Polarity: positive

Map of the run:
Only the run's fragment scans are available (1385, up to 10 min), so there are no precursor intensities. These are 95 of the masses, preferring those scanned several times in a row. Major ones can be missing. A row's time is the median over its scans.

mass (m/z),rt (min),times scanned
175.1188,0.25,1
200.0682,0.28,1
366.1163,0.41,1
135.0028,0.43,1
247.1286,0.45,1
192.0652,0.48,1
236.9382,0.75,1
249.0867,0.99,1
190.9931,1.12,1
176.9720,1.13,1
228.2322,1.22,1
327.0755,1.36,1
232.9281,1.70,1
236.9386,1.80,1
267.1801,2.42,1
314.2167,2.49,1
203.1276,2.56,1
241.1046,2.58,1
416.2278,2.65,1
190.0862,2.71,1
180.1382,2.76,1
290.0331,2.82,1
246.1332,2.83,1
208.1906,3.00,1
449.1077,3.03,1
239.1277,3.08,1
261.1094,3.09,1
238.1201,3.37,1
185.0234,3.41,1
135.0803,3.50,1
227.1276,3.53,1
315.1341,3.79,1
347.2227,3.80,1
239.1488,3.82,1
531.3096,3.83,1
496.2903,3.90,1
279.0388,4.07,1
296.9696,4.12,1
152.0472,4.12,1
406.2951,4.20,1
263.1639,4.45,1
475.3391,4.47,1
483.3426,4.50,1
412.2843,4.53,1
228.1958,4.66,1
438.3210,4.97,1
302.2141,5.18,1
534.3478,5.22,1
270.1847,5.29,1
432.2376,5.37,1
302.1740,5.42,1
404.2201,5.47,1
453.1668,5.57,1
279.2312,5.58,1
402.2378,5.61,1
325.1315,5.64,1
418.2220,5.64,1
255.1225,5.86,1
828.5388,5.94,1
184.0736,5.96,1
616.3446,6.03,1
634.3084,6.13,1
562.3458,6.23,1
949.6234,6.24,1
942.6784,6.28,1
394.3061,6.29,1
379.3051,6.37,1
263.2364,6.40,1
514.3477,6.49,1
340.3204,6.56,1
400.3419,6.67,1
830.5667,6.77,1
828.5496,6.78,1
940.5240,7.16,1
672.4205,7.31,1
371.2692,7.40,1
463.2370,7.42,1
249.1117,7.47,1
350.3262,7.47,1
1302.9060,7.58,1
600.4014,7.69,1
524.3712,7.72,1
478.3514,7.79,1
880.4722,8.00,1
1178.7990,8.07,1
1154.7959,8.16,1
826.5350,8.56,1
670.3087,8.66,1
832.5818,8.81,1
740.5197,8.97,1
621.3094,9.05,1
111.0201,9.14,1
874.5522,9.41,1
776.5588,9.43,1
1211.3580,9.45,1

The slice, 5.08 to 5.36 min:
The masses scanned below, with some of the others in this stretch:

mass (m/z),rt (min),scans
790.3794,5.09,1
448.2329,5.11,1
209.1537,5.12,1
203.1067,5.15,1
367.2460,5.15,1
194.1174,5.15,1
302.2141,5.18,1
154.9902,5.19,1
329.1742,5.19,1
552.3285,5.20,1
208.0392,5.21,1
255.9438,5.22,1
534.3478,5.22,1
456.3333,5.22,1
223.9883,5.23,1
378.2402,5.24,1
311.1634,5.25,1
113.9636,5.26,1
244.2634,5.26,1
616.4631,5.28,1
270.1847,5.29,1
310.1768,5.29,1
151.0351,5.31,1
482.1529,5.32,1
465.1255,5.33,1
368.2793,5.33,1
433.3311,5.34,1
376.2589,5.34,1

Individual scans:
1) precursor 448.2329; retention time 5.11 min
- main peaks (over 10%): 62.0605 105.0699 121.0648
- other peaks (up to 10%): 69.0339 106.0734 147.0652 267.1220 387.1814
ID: Formula candidates: C24H34NO7+, score 0.87. If C24H34NO7+: fragments: 387.1814 C22H27O6+, 267.1220 C14H19O5+, 147.0652 C6H11O4+, 121.0648 C8H9O+, 105.0699 C8H9+, 69.0339 C4H5O+. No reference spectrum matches.

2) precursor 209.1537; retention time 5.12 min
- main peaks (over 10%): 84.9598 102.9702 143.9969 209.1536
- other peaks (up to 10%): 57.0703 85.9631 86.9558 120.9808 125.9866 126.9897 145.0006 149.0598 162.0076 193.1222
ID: Tentative composition C13H21O2+. This ion alone may not settle the call.

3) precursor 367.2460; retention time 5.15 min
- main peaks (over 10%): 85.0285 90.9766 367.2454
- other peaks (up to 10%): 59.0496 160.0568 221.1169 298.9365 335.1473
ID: Fragments with one fitting formula: 85.0285 C4H5O2+, 59.0496 C3H7O+. No formula scored well. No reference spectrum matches.

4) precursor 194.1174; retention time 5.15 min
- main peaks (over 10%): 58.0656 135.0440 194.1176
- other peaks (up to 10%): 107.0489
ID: [M]+ of C11H16NO2; best candidate, uncertain: (4-carboxyphenyl)methyl-trimethylazanium, C[N+](C)(C)Cc1ccc(C(=O)O)cc1.
Chance of each structure for C11H16NO2 [M]+: (4-carboxyphenyl)methyl-trimethylazanium, C[N+](C)(C)Cc1ccc(C(=O)O)cc1, p=0.58; (3-carboxyphenyl)methyl-trimethylazanium, C[N+](C)(C)Cc1cccc(C(=O)O)c1, p=0.06; not listed, p=0.36
Peak formulas, by exact mass: 194.1176 C11H16NO2+ precursor; 135.0440 C8H7O2+; 107.0489 C7H7O+; 58.0656 C3H8N+

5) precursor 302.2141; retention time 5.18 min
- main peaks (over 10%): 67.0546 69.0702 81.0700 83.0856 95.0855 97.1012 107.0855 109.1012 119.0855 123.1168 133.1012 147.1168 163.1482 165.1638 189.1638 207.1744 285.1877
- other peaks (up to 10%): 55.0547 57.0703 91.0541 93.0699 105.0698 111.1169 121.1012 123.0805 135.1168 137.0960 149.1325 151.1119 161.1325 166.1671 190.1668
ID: Tentative composition C16H32NO2S+.
Peak formulas, by exact mass: 285.1877 C16H29O2S+; 207.1744 C14H23O+; 189.1638 C14H21+; 165.1638 C12H21+; 163.1482 C12H19+; 161.1325 C12H17+; 151.1119 C10H15O+; 149.1325 C11H17+; 147.1168 C11H15+; 137.0960 C9H13O+; 135.1168 C10H15+; 133.1012 C10H13+; 123.1168 C9H15+; 123.0805 C8H11O+; 121.1012 C9H13+; 119.0855 C9H11+; 111.1169 C8H15+; 109.1012 C8H13+; 107.0855 C8H11+; 105.0698 C8H9+; 97.1012 C7H13+; 95.0855 C7H11+; 93.0699 C7H9+; 91.0541 C7H7+; 83.0856 C6H11+; 81.0700 C6H9+; 69.0702 C5H9+; 67.0546 C5H7+; 57.0703 C4H9+; 55.0547 C4H7+

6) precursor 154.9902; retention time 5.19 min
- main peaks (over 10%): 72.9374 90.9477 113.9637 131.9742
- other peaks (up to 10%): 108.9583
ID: Reads as inorganic or metal-containing ion.

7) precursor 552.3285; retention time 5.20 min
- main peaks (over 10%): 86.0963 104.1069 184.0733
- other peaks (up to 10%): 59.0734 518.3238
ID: Tentatively the lipid LPC 18:2;O2 (C26H50NO9P, [M+H]+).
Peak formulas, by exact mass: 184.0733 C5H15NO4P+; 104.1069 C5H14NO+; 86.0963 C5H12N+

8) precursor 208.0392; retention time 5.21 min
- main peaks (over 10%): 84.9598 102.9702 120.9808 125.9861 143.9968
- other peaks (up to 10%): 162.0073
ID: Likely calcium adduct ion: CaC7H10N3O2+.

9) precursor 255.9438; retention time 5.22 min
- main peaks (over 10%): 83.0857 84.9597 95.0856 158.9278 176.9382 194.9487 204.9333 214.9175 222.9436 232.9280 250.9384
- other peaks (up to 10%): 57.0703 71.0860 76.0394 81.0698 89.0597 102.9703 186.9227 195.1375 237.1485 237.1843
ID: Reads as inorganic or metal-containing ion.

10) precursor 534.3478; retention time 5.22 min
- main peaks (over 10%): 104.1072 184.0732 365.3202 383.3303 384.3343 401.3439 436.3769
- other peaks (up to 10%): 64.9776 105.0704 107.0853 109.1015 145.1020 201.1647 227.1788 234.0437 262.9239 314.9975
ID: Tentative composition C27H52NO7S+. A better scan would help confirm this.

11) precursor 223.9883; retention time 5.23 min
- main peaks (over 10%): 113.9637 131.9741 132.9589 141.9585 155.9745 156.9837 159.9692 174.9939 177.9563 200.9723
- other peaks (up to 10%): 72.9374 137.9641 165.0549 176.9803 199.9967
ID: Reads as inorganic or metal-containing ion.

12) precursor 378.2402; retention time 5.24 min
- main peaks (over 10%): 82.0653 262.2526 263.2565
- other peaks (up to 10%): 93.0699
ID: Ion formula C18H37NO5P+; adduct and structure open.

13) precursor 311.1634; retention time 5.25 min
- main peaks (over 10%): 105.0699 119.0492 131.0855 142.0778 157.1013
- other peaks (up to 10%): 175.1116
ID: Tentative composition C20H23O3+. A better scan would help confirm this.
Peak formulas, by exact mass: 175.1116 C12H15O+; 157.1013 C12H13+; 142.0778 C11H10+•; 131.0855 C10H11+; 119.0492 C8H7O+; 105.0699 C8H9+

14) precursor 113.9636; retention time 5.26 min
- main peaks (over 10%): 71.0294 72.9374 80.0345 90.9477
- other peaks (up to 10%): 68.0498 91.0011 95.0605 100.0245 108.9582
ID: Likely iron adduct ion: FeC2H4NO+. A better scan would help confirm this.

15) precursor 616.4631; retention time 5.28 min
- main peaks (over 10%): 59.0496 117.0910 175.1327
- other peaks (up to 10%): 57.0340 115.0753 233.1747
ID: [M+NH4]+ of C30H62O11; best candidate, uncertain: PPG (10), CC(O)COC(C)COC(C)COC(C)COC(C)COC(C)COC(C)COC(C)COC(C)COC(C)CO. Class: Organooxygen compounds.
Chance of each structure for C30H62O11 [M+NH4]+: PPG (10), CC(O)COC(C)COC(C)COC(C)COC(C)COC(C)COC(C)COC(C)COC(C)COC(C)CO, p=0.68; CC(O)COC(C)COC(C)COC(C)COC(C)COCC(C)OCC(C)OCC(C)OCC(C)OCC(C)O, p=0.06; not listed, p=0.26
Peak formulas, by exact mass: 233.1747 C12H25O4+; 175.1327 C9H19O3+; 117.0910 C6H13O2+; 115.0753 C6H11O2+; 59.0496 C3H7O+; 57.0340 C3H5O+

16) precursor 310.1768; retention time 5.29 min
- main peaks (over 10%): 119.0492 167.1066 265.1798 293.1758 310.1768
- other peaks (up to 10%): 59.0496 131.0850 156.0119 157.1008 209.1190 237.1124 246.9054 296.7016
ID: Tentative composition C15H24N3O4+. A better scan would help confirm this.

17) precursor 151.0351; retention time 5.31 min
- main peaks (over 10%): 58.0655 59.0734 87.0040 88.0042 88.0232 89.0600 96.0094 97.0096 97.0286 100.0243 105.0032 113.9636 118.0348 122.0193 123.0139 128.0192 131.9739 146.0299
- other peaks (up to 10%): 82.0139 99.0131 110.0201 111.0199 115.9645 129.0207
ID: Likely magnesium adduct ion: MgC5H7N2O2+.

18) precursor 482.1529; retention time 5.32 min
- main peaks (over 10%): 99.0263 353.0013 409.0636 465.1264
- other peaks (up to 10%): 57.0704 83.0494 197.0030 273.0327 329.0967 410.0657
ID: Precursor loses NH3 to 465.1264. Fragments with one fitting formula: 57.0704 C4H9+. No formula scored well. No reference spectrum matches.

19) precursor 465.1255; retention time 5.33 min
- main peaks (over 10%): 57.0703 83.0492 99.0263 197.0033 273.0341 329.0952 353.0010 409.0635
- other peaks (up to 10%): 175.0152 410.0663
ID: Precursor loses C4H8 to 409.0635. Fragments with one fitting formula: 83.0492 C5H7O+, 57.0703 C4H9+. No formula scored well. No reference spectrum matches.

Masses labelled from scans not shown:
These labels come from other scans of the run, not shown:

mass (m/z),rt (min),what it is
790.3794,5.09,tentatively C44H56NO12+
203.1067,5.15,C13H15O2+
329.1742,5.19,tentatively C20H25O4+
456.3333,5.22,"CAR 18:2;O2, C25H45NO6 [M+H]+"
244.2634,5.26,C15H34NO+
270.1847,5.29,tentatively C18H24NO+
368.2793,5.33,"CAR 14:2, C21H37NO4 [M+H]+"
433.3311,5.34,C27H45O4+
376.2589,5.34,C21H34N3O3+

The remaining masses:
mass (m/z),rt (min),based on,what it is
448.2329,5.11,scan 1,unlabelled
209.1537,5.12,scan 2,tentatively C13H21O2+
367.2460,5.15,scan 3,unlabelled
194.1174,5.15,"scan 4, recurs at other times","tentatively (4-carboxyphenyl)methyl-trimethylazanium, C11H16NO2 [M]+, usually a lab contaminant (perhaps background, or a peak's tail)"
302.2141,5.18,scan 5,tentatively C16H32NO2S+
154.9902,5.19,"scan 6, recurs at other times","probably an inorganic or metal-containing ion (perhaps background, or a peak's tail)"
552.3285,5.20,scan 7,"tentatively LPC 18:2;O2, C26H50NO9P [M+H]+"
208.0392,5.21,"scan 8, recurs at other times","probably a calcium adduct ion (perhaps background, or a peak's tail)"
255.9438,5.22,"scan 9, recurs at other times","probably an inorganic or metal-containing ion (perhaps background, or a peak's tail)"
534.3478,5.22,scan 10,tentatively C27H52NO7S+
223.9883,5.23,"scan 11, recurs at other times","probably an inorganic or metal-containing ion (perhaps background, or a peak's tail)"
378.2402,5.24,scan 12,probably C18H37NO5P+
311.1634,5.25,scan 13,tentatively C20H23O3+
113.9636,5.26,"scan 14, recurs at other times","probably an iron adduct ion (perhaps background, or a peak's tail)"
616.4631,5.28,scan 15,"tentatively PPG (10), C30H62O11 [M+NH4]+, usually a lab contaminant"
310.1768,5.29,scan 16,tentatively C15H24N3O4+
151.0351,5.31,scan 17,probably a magnesium adduct ion
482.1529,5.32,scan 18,unlabelled
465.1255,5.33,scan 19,unlabelled